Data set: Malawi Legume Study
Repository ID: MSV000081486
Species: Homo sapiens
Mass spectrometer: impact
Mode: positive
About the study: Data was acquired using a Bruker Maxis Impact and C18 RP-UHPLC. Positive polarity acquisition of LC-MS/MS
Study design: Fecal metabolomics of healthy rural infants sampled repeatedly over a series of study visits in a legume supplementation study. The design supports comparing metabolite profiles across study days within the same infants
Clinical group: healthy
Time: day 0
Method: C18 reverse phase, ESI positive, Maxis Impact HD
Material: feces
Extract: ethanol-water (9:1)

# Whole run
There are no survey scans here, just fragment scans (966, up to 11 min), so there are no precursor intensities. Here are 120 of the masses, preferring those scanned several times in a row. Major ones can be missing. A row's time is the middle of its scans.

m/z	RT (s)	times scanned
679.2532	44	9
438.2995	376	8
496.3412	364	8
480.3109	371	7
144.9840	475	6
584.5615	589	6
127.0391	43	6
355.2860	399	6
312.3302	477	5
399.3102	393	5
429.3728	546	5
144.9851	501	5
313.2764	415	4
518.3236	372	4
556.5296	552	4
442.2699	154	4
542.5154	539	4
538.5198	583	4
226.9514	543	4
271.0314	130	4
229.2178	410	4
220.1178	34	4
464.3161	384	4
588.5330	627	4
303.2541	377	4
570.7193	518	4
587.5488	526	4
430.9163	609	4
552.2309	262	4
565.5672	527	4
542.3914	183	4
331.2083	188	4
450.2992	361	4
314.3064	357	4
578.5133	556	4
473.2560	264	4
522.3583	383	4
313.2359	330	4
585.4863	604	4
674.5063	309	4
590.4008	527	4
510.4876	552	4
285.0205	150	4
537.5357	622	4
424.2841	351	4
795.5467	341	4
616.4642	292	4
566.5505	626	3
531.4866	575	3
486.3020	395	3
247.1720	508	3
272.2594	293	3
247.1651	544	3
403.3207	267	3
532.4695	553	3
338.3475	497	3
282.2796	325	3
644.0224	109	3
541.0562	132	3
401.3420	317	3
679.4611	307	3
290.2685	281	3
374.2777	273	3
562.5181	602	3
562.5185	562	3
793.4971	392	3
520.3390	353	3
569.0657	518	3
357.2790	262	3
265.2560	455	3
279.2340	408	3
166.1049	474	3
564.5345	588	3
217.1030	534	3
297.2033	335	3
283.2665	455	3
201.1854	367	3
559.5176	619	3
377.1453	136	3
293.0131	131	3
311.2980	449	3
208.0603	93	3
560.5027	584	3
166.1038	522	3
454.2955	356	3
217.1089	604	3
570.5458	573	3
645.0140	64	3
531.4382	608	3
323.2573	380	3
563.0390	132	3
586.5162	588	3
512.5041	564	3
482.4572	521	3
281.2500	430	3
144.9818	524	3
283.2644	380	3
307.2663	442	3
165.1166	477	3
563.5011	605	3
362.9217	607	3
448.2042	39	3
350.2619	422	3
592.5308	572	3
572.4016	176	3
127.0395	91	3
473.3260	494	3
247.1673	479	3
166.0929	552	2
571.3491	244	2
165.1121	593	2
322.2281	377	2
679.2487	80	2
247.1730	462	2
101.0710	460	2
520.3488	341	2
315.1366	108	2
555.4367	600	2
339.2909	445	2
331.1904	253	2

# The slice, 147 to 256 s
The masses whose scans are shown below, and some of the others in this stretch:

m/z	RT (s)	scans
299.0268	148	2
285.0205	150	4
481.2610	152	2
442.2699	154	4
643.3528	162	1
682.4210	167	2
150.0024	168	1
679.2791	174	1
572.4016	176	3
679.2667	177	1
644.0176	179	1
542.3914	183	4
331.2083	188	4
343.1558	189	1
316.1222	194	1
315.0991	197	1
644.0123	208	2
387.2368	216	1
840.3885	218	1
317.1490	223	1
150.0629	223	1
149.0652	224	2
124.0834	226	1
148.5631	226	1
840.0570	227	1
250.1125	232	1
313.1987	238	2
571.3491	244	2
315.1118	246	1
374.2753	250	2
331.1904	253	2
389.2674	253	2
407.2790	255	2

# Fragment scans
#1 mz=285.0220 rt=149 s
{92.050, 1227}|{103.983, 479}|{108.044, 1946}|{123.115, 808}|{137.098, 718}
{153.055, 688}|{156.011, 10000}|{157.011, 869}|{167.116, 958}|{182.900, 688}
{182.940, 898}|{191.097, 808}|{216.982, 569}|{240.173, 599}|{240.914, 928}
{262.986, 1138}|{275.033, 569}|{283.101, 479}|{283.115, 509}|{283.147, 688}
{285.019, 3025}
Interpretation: [M+H]+ of C10H9ClN4O2S; a weak lead is Sulfaclozine, Nc1ccc(S(=O)(=O)Nc2cncc(Cl)n2)cc1 or something close to it. Confidence 0.57. Class: Benzene and substituted derivatives.
Peak assignments:
- 92.050 C6H6N+
- 108.044 C6H6NO+
- 156.011 C6H6NO2S+
- 285.019 precursor

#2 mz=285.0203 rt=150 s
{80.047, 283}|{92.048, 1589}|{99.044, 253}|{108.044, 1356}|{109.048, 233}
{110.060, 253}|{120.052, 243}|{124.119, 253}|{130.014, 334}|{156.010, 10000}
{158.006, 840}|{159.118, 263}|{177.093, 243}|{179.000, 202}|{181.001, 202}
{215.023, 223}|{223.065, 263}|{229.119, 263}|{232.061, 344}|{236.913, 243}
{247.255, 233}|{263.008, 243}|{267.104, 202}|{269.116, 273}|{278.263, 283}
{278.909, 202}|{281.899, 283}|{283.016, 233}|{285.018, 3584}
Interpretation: [M+H]+ of C10H9ClN4O2S; best candidate, uncertain: Sulfachloropyridazine, Nc1ccc(S(=O)(=O)Nc2ccc(Cl)nn2)cc1. Confidence 0.52. Class: Benzene and substituted derivatives. A better scan would help confirm this.
Candidates for C10H9ClN4O2S [M+H]+, with the chance of each:
- Sulfachloropyridazine, Nc1ccc(S(=O)(=O)Nc2ccc(Cl)nn2)cc1 52%
- Sulfaclozine, Nc1ccc(S(=O)(=O)Nc2cncc(Cl)n2)cc1 30%
- sulfachlorpyrazine, Nc1ccc(S(=O)(=O)Nc2cnc(Cl)cn2)cc1 3%
- something else 15%

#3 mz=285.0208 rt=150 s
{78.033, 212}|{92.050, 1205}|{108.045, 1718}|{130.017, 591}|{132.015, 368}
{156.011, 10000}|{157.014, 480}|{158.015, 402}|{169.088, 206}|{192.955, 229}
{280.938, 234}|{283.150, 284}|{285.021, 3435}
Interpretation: [M+H]+ of C10H9ClN4O2S, probably Sulfachloropyridazine, Nc1ccc(S(=O)(=O)Nc2ccc(Cl)nn2)cc1. Confidence 0.88. Class: Benzene and substituted derivatives.
Peak assignments:
- 92.050 C6H6N+
- 108.045 C6H6NO+
- 130.017 C4H5ClN3+
- 156.011 C6H6NO2S+
- 285.021 precursor
Candidates for C10H9ClN4O2S [M+H]+, with the chance of each:
- Sulfachloropyridazine, Nc1ccc(S(=O)(=O)Nc2ccc(Cl)nn2)cc1 88%
- Sulfaclozine, Nc1ccc(S(=O)(=O)Nc2cncc(Cl)n2)cc1 4%
- something else 8%

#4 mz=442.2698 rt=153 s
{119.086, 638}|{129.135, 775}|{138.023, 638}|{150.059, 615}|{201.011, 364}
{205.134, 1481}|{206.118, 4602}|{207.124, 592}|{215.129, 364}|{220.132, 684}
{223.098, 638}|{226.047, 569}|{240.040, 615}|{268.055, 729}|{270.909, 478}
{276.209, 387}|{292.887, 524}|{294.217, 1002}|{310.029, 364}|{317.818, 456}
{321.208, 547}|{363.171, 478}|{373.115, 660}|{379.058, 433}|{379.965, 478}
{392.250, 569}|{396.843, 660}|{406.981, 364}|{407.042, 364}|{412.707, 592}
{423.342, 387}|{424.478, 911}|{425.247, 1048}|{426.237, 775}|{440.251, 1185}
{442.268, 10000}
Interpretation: Best ion formula, uncertain: C25H36N3O4+. Confidence 0.66.
Peak assignments:
- 119.086 C9H11+
- 205.134 C12H17N2O+
- 206.118 C12H16NO2+
- 215.129 C11H19O4+
- 223.098 C12H15O4+
- 294.217 C16H28N3O2+
- 321.208 C19H29O4+
- 425.247 C25H33N2O4+ (loss of NH3)
- 426.237 C24H32N3O4+ (loss of CH4)
- 442.268 precursor

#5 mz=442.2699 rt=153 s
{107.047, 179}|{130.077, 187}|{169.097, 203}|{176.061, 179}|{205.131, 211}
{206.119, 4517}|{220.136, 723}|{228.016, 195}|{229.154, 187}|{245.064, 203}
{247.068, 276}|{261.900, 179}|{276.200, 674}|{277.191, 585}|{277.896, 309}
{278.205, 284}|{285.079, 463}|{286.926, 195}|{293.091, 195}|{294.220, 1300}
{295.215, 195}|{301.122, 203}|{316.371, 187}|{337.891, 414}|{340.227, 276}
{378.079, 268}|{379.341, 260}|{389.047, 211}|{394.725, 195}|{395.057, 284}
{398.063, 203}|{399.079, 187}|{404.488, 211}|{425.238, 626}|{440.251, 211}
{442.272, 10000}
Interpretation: Best ion formula, uncertain: C25H36N3O4+. A better scan would help confirm this. Confidence 0.78.
Peak assignments:
- 169.097 C8H13N2O2+
- 206.119 C12H16NO2+
- 229.154 C11H21N2O3+
- 277.191 C16H25N2O2+
- 301.122 C16H17N2O4+
- 340.227 C22H30NO2+
- 442.272 precursor

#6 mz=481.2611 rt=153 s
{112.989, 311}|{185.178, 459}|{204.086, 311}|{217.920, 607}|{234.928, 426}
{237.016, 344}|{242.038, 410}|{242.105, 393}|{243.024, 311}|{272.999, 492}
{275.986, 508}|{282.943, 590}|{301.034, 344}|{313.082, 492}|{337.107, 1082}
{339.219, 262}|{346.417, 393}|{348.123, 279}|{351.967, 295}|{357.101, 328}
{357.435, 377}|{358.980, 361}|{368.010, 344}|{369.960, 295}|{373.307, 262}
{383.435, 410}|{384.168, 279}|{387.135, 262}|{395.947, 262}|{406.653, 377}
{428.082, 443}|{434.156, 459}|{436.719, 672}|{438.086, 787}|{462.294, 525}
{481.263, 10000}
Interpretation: The ion is C20H42NaO11+. Another ion of the same compound would help confirm this.

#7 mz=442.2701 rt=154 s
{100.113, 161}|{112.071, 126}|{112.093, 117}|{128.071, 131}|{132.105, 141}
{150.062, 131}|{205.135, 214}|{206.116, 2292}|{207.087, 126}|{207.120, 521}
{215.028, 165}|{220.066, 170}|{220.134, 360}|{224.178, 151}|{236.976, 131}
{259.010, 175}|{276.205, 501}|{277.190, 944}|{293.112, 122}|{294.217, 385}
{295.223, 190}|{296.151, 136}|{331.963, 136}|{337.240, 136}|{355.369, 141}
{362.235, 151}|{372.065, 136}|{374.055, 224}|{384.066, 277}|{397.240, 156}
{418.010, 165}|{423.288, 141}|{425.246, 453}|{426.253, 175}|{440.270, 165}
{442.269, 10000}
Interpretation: Best ion formula, uncertain: C25H36N3O4+.

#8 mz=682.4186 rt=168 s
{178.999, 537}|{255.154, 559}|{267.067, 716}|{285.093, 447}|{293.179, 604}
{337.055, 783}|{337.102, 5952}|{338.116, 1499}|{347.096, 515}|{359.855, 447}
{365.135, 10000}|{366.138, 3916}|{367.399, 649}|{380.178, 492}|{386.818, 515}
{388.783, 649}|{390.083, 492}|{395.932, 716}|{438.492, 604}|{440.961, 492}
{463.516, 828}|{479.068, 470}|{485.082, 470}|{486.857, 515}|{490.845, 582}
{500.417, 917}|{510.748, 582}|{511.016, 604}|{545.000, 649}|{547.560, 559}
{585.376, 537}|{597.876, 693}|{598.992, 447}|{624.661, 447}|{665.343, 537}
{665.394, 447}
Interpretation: No formula scored well. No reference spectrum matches.

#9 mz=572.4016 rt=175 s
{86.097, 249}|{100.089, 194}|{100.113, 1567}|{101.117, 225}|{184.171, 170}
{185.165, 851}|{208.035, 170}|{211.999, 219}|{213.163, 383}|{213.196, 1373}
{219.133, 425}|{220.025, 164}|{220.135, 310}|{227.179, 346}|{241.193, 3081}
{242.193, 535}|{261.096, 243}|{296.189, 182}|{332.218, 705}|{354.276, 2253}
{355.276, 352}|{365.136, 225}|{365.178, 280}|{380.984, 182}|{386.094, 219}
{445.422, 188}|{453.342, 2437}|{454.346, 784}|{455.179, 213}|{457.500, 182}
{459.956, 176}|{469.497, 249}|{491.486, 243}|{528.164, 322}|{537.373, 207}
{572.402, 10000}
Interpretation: By mass alone: 100.113 C6H14N+, 86.097 C5H12N+. No formula scored well. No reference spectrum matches.

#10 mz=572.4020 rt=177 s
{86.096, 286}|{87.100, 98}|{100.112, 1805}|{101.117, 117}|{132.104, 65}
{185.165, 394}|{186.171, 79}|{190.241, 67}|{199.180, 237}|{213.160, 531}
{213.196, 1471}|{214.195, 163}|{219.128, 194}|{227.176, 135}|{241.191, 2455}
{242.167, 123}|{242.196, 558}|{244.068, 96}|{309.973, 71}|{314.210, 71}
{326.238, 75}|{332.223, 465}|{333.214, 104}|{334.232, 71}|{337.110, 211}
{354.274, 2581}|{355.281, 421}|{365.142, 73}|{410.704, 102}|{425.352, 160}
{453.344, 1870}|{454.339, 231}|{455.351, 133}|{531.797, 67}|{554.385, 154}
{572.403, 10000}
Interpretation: By mass alone: 100.112 C6H14N+, 86.096 C5H12N+. No formula scored well. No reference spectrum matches.

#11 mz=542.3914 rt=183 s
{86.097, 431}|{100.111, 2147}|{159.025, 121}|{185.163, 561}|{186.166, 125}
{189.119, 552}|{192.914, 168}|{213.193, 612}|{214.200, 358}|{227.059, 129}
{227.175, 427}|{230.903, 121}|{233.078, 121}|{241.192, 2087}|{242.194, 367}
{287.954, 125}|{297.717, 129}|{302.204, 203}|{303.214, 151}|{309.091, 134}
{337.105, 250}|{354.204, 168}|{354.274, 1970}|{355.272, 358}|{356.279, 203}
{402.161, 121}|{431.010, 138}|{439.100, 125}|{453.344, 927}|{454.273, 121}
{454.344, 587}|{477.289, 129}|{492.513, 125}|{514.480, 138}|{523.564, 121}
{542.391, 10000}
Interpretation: By mass alone: 100.111 C6H14N+, 86.097 C5H12N+. No formula scored well. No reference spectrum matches.

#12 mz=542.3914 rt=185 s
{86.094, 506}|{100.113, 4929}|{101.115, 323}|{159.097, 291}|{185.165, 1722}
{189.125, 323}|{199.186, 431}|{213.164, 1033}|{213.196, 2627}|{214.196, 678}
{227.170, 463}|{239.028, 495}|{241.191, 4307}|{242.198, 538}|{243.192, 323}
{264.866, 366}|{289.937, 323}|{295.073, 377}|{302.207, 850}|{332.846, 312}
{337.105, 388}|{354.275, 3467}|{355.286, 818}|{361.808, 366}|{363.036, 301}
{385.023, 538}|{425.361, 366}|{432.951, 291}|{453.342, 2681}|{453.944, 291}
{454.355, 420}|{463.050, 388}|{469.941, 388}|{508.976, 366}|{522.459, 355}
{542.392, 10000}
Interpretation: Best ion formula, uncertain: C27H52N5O6+. Confidence 0.55.
Peak assignments:
- 100.113 C6H14N+
- 185.165 C10H21N2O+
- 189.125 C8H17N2O3+
- 213.164 C16H21+
- 213.196 C12H25N2O+
- 241.191 C13H25N2O2+
- 242.198 C11H24N5O+
- 302.207 C14H28N3O4+
- 354.275 C19H36N3O3+
- 355.286 C21H39O4+
- 453.342 C24H45N4O4+ (loss of C3H7NO2)
- 542.392 precursor

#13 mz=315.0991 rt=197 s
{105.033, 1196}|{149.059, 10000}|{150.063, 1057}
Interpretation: Tentative formulas, best first: C16H15N2O5+ 0.22. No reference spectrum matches.

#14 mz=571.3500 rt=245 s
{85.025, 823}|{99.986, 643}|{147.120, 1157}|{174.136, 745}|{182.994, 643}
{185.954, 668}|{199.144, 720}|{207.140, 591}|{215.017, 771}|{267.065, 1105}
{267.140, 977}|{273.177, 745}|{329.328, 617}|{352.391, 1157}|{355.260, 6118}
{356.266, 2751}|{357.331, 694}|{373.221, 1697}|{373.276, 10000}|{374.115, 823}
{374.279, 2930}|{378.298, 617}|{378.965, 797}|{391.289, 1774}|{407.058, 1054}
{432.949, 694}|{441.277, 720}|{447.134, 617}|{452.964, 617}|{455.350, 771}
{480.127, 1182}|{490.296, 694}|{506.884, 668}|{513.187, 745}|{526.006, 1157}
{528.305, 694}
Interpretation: Best ion formula, uncertain: C30H51O10+.

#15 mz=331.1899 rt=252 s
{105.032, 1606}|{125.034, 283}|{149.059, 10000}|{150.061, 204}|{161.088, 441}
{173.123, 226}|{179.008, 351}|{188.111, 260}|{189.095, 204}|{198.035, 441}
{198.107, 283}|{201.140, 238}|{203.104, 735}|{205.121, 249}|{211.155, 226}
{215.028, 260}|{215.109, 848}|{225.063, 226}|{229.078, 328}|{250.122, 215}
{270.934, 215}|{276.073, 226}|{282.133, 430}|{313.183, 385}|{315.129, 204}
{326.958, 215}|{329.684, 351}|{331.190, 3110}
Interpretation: The ion is C20H27O4+. A better scan would help confirm this. Confidence 0.92.
Peak assignments:
- 149.059 C9H9O2+
- 331.190 precursor

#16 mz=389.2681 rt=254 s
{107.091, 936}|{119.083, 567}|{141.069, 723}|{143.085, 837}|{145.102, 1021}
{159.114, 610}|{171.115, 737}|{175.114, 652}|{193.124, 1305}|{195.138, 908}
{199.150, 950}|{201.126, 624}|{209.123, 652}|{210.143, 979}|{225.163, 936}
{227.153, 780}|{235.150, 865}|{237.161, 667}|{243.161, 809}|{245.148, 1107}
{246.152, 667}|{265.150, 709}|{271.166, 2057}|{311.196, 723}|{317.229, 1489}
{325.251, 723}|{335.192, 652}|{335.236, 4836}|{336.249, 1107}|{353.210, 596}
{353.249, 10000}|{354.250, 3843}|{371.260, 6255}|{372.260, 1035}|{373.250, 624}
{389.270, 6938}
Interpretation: [M+H-H2O]+ of C24H38O5; best candidate, uncertain: 7-Ketodeoxycholic acid, CC(CCC(=O)O)C1CCC2C3C(=O)CC4CC(O)CCC4(C)C3CC(O)C12C. Confidence 0.68. Class: Steroids and steroid derivatives.
Peak assignments:
- 145.102 C11H13+
- 193.124 C12H17O2+
- 195.138 C12H19O2+
- 199.150 C15H19+
- 225.163 C17H21+
- 243.161 C13H23O4+
- 317.229 C24H29+
- 325.251 C23H33O+ (loss of CH2O2 + H2O)
- 335.236 C24H31O+ (loss of 3 H2O)
- 353.249 C24H33O2+ (loss of 2 H2O)
- 371.260 C24H35O3+ (loss of H2O)
- 389.270 precursor
Candidates, with the chance of each:
- 7-Ketodeoxycholic acid, CC(CCC(=O)O)C1CCC2C3C(=O)CC4CC(O)CCC4(C)C3CC(O)C12C as [M+H-H2O]+ 68%
- CC(CCC(=O)O)C1CCC2C3=CCC4CC(O)CCC4(C)C3=CC(O)C21C as [M+H]+ 4%
- something else 28%

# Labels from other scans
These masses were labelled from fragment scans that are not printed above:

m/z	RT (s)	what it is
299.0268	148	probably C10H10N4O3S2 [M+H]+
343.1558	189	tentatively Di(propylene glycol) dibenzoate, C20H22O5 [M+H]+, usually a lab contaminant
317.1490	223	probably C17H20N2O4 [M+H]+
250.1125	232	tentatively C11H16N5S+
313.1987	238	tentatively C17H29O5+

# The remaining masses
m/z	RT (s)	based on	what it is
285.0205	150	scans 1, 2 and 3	likely Sulfachloropyridazine, C10H9ClN4O2S [M+H]+, often an added standard
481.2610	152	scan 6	probably C20H42NaO11+
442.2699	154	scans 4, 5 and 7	tentatively C25H36N3O4+
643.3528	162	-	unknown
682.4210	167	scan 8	unknown
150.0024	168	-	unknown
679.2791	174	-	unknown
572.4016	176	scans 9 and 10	unknown
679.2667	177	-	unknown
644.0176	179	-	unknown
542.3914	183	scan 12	tentatively C27H52N5O6+
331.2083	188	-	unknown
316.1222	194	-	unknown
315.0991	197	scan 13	unknown
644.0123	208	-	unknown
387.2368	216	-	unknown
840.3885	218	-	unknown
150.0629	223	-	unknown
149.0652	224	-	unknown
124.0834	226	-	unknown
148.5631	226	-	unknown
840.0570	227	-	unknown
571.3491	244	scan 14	tentatively C30H51O10+
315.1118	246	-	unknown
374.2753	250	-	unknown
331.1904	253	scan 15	probably C20H27O4+
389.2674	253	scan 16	tentatively 7-Ketodeoxycholic acid, C24H38O5 [M+H-H2O]+
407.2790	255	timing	probably [M+H]+ of the molecule that gives 389.2674 (tentatively 7-Ketodeoxycholic acid)

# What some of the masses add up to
- At 253 s, 2 masses probably come from one molecule, tentatively 7-Ketodeoxycholic acid (C24H38O5): 389.2674 [M+H-H2O]+ and 407.2790 [M+H]+.